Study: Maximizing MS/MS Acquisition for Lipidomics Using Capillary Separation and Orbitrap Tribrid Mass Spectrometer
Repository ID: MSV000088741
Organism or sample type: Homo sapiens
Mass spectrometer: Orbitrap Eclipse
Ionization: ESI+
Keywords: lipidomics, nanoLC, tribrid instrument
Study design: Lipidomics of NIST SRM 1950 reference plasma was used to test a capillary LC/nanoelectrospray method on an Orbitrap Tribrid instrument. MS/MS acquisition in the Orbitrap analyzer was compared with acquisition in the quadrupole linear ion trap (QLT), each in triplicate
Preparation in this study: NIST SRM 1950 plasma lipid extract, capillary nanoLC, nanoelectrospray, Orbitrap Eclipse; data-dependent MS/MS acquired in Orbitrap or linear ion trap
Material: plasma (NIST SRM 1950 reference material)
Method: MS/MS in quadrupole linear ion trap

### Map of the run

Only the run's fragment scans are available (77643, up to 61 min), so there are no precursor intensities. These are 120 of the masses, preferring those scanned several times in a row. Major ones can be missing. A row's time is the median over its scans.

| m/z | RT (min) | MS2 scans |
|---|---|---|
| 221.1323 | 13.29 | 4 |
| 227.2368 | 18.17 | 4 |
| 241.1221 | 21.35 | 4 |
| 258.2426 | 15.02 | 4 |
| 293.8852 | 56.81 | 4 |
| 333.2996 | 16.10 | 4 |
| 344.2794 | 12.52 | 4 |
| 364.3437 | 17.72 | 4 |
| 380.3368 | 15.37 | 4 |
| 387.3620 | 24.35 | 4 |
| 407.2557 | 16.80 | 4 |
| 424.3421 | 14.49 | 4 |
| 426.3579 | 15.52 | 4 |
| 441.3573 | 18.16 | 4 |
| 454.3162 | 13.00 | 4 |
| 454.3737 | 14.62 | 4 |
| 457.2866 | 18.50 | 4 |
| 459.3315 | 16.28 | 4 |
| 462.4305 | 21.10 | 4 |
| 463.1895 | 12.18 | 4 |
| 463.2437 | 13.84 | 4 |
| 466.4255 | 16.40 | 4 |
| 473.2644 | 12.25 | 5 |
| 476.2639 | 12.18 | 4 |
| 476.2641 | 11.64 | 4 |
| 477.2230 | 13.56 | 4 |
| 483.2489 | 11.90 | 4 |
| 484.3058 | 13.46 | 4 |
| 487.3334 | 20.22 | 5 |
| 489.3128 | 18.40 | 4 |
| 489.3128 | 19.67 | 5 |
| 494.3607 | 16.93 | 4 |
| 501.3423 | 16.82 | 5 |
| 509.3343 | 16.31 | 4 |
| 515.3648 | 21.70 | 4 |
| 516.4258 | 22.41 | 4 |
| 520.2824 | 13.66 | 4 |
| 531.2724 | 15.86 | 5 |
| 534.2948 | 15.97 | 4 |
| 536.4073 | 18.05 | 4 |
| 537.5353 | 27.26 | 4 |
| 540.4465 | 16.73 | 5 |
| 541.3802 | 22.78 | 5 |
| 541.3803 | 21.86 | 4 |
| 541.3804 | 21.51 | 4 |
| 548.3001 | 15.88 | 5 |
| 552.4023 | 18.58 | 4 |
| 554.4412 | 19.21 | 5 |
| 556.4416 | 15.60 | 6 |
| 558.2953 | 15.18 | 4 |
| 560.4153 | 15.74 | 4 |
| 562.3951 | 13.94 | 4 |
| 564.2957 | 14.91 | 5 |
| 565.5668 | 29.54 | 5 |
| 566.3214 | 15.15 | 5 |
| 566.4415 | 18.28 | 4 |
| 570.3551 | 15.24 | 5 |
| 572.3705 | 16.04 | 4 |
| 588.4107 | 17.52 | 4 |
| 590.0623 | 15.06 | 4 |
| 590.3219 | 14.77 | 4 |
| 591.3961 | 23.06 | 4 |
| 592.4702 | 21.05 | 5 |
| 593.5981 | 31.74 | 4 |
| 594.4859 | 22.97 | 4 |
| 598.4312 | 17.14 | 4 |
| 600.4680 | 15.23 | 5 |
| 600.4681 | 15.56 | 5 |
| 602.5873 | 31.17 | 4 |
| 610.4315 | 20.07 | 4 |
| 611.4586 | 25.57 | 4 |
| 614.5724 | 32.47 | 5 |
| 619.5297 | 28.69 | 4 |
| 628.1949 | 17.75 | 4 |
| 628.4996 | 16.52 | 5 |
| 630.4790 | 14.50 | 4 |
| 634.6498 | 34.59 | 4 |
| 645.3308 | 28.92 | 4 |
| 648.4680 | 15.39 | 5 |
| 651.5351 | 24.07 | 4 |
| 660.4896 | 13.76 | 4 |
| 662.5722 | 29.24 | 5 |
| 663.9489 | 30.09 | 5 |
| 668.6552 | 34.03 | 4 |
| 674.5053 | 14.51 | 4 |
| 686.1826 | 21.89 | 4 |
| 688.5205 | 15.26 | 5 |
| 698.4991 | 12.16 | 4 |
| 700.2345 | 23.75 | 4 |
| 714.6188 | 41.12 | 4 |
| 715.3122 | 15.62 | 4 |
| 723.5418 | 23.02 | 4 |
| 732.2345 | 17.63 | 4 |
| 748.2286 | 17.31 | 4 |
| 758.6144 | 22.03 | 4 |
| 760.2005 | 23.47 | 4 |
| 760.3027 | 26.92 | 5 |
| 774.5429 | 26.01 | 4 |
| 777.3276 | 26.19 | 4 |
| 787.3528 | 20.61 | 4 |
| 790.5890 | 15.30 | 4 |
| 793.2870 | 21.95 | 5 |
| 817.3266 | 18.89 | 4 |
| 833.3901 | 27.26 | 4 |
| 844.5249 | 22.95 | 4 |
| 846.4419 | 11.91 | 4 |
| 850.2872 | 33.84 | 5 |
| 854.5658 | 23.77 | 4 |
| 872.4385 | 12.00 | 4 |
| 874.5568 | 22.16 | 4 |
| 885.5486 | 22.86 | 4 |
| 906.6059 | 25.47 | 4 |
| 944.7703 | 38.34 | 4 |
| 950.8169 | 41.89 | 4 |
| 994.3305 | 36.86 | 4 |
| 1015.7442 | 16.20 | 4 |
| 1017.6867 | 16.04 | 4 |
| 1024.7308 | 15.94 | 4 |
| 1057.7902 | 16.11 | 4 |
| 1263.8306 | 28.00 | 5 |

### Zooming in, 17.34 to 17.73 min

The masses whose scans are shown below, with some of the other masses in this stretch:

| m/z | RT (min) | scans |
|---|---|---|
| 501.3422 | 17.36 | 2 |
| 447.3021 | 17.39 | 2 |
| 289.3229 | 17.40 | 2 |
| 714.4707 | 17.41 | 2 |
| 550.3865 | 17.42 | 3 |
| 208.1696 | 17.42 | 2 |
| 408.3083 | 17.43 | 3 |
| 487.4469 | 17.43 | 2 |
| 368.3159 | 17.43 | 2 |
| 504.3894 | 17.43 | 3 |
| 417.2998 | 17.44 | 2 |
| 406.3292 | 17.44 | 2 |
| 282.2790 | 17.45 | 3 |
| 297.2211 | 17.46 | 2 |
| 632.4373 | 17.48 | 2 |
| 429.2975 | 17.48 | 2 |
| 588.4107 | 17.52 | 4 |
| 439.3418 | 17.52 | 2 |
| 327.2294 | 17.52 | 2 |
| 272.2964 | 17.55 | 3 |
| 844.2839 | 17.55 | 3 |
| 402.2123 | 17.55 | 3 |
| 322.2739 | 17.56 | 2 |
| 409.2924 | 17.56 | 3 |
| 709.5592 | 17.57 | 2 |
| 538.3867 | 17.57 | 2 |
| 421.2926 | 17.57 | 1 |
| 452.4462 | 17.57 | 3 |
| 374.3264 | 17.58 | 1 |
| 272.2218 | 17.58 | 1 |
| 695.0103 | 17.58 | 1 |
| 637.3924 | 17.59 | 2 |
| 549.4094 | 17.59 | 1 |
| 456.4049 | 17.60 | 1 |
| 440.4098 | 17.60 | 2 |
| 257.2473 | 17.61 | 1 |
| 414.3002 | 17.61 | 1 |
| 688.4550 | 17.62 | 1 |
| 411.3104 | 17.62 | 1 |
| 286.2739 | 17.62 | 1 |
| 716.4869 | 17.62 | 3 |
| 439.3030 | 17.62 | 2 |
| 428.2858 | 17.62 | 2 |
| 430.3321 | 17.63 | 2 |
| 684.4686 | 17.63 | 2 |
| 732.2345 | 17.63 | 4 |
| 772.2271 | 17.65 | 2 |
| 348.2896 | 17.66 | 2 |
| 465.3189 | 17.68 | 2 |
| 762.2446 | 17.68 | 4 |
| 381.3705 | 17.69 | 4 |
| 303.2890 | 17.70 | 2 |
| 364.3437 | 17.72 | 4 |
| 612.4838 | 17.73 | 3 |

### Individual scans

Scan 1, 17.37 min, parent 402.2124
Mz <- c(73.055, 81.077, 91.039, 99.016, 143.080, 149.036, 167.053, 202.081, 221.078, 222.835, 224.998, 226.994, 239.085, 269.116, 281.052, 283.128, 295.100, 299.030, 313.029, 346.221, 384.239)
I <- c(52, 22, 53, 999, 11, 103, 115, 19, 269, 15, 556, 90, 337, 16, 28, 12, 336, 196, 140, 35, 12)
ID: Likely siloxane background ion. This scan alone may not settle the call. Confidence 0.93.

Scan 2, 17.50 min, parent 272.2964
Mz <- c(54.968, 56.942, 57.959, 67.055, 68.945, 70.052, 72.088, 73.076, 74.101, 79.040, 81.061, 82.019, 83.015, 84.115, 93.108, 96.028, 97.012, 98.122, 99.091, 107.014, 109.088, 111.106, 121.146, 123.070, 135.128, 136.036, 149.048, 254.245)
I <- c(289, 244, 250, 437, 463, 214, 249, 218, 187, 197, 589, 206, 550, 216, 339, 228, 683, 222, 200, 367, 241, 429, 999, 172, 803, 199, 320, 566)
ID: Unassigned.

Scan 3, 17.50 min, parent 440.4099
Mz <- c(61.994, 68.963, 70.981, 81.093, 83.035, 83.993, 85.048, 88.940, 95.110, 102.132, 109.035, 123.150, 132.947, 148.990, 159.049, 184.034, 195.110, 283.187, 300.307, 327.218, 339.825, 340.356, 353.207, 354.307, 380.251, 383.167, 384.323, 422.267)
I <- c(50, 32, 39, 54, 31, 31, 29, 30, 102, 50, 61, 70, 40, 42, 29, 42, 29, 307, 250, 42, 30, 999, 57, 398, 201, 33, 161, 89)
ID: Ion formula probably C27H54NO3+.

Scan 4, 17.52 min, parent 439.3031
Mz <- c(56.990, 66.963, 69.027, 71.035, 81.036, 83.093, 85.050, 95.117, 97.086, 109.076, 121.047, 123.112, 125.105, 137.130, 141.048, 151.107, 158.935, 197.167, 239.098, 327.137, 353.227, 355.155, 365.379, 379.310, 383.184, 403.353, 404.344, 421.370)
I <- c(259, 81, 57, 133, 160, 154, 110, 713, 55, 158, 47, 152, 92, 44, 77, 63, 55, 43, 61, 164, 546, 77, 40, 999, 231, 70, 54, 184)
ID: No confident match or formula.

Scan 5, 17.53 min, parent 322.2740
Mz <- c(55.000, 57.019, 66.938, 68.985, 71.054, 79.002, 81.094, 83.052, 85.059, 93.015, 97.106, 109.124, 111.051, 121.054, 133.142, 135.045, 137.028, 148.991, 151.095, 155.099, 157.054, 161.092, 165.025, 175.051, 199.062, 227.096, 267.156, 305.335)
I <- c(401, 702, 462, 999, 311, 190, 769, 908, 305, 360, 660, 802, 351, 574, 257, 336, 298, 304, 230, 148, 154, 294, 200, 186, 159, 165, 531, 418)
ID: Ion formula probably C20H36NO2+. Much of the strong signal is not assigned to this ion.

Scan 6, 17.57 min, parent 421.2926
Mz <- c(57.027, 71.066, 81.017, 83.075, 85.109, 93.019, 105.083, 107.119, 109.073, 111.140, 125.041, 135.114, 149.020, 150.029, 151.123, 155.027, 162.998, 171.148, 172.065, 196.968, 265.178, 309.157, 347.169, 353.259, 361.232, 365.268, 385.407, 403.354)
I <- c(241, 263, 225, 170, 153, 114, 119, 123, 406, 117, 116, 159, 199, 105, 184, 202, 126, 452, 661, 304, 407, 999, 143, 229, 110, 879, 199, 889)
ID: Composition C23H42NaO5+; not identified further. Another ion of the same compound would help confirm this.

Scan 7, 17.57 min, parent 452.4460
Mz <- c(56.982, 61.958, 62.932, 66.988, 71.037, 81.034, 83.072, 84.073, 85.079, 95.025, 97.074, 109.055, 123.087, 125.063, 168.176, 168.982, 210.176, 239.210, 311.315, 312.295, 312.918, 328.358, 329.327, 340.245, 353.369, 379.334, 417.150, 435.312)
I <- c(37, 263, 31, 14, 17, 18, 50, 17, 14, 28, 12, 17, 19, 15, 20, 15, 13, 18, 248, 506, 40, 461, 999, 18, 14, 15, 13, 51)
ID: Ion formula probably C29H58NO2+.

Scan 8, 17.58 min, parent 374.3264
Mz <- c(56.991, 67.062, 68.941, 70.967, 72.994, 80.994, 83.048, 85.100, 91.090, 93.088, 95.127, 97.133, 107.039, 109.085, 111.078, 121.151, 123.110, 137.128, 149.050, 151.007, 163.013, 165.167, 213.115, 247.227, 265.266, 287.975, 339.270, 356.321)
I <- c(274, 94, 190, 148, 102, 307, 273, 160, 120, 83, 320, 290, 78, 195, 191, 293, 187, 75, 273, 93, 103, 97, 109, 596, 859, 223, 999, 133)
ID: Composition C21H44NO4+; not identified further. This scan alone may not settle the call. Much of the strong signal is not assigned to this ion.

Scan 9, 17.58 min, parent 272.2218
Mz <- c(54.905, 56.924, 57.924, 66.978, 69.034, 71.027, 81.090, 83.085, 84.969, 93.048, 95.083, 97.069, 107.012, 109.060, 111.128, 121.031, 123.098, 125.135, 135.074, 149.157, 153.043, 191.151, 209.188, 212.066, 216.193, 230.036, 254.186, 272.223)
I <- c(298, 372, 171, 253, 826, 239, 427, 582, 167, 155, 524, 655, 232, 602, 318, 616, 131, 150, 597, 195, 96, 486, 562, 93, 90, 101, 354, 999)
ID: Unknown.

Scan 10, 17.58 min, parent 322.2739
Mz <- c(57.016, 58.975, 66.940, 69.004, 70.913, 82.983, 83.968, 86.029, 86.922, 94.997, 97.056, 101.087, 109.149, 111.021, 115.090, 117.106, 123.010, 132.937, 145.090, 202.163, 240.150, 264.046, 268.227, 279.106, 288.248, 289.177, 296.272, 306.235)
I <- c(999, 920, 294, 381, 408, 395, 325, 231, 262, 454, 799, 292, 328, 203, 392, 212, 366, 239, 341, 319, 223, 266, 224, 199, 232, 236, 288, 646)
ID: Ion formula probably C20H36NO2+. Much of the strong signal is not assigned to this ion.

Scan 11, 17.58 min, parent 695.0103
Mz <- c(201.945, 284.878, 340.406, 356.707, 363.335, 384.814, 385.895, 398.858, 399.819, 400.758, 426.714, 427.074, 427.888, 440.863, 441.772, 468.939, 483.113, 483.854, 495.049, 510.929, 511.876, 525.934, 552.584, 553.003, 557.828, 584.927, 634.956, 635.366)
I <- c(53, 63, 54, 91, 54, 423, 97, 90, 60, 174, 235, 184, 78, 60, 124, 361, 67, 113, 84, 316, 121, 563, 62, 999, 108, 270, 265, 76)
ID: Likely inorganic or metal-containing ion. Confidence 0.65.

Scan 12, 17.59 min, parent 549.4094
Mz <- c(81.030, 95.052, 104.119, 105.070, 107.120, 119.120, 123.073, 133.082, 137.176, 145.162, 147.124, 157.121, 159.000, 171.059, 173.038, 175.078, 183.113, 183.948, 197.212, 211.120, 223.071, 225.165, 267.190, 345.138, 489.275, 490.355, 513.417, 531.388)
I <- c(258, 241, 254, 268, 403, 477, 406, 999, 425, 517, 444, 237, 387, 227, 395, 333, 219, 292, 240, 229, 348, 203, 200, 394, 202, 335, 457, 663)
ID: Unassigned.

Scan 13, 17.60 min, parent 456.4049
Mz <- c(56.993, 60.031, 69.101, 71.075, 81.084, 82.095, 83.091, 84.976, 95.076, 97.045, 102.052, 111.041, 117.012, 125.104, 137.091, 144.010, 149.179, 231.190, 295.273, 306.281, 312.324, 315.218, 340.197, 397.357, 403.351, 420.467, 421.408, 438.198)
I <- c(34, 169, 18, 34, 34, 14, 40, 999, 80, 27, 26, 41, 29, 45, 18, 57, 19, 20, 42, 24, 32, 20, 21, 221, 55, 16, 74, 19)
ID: Composition C27H54NO4+; not identified further. This scan alone may not settle the call.

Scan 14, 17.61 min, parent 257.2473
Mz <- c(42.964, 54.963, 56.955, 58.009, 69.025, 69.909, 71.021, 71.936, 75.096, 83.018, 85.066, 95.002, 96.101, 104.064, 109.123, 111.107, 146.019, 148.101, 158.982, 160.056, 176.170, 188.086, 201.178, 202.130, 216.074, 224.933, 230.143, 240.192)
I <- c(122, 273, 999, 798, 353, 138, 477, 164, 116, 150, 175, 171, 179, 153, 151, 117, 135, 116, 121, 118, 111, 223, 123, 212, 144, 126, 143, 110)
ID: Ion formula probably C16H33O2+. Another ion of the same compound would help confirm this. Much of the strong signal is not assigned to this ion.

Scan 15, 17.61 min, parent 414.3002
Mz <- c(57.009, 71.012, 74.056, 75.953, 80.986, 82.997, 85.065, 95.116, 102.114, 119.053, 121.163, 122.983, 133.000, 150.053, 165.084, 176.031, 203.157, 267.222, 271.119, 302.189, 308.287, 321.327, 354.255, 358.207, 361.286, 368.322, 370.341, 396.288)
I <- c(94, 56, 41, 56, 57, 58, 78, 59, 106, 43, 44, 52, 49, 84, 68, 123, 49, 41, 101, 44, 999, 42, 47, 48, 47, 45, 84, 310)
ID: Neutral losses: H2O to 396.288.

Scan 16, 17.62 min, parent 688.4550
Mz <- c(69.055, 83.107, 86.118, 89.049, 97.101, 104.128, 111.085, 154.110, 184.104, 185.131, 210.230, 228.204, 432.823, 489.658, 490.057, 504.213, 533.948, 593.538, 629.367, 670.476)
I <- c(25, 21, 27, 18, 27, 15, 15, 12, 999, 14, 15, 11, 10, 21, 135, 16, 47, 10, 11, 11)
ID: Ion formula probably C36H67NO9P+. This scan alone may not settle the call. Much of the strong signal is not assigned to this ion.

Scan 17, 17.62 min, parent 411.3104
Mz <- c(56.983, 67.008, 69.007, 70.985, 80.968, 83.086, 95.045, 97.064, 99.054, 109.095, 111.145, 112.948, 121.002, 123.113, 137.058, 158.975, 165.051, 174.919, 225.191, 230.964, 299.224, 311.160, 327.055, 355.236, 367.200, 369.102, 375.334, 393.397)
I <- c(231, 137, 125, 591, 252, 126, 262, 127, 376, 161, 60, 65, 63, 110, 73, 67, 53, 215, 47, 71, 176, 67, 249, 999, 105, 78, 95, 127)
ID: Ion formula probably C24H43O5+. Much of the strong signal is not assigned to this ion.

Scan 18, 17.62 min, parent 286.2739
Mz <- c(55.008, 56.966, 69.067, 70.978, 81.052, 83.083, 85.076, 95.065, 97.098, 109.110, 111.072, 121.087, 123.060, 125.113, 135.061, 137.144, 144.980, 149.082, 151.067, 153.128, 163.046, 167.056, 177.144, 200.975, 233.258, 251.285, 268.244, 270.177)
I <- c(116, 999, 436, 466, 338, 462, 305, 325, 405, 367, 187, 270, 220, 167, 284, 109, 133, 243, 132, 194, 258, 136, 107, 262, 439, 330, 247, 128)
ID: Ion formula probably C17H36NO2+. Much of the strong signal is not assigned to this ion.

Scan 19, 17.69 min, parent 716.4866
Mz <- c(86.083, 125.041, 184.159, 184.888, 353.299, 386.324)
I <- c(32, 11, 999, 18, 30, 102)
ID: Ion formula probably C38H71NO9P+. This scan alone may not settle the call. Much of the strong signal is not assigned to this ion.

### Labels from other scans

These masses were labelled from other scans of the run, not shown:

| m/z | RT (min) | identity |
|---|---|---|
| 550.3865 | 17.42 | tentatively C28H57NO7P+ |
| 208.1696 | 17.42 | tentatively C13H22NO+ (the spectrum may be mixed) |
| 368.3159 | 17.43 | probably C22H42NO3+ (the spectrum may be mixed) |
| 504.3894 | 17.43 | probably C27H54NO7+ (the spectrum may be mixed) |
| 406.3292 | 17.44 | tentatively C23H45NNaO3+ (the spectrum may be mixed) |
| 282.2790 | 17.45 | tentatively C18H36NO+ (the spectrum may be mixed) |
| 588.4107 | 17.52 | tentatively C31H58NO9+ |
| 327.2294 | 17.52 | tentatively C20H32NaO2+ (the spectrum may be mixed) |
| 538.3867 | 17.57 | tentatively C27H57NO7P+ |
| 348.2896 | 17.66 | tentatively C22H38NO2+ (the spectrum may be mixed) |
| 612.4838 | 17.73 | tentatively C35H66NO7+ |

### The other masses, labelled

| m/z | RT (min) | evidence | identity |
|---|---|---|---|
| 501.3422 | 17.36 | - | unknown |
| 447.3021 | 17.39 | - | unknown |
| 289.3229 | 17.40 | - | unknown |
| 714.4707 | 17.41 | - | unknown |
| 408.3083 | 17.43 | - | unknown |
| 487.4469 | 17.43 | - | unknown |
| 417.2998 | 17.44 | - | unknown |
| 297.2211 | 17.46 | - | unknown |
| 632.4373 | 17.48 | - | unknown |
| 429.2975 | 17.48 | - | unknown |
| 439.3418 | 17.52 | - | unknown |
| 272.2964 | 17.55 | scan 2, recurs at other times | unknown (perhaps background, or a peak's tail) |
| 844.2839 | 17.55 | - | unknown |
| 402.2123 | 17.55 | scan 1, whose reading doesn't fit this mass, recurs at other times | unknown (perhaps background, or a peak's tail) |
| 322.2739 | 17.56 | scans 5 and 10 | tentatively C20H36NO2+ (the spectrum may be mixed) |
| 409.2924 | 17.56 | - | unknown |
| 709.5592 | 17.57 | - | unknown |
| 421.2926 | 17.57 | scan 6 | probably C23H42NaO5+ |
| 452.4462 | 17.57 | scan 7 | tentatively C29H58NO2+ |
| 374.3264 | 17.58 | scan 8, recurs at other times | probably C21H44NO4+ (the spectrum may be mixed) (perhaps background, or a peak's tail) |
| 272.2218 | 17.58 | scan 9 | unknown |
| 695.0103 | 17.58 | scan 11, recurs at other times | probably an inorganic or metal-containing ion (perhaps background, or a peak's tail) |
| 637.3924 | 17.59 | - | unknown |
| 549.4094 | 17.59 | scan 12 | unknown |
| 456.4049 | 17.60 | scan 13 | probably C27H54NO4+ |
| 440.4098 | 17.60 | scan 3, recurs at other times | tentatively C27H54NO3+ (perhaps background, or a peak's tail) |
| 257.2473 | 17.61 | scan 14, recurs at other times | tentatively C16H33O2+ (the spectrum may be mixed) (perhaps background, or a peak's tail) |
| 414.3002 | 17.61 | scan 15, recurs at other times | unknown (perhaps background, or a peak's tail) |
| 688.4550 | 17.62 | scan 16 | tentatively C36H67NO9P+ (the spectrum may be mixed) |
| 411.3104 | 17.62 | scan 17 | tentatively C24H43O5+ (the spectrum may be mixed) |
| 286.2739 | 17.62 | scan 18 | tentatively C17H36NO2+ (the spectrum may be mixed) |
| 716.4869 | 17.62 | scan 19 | tentatively C38H71NO9P+ (the spectrum may be mixed) |
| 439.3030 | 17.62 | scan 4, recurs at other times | unknown (perhaps background, or a peak's tail) |
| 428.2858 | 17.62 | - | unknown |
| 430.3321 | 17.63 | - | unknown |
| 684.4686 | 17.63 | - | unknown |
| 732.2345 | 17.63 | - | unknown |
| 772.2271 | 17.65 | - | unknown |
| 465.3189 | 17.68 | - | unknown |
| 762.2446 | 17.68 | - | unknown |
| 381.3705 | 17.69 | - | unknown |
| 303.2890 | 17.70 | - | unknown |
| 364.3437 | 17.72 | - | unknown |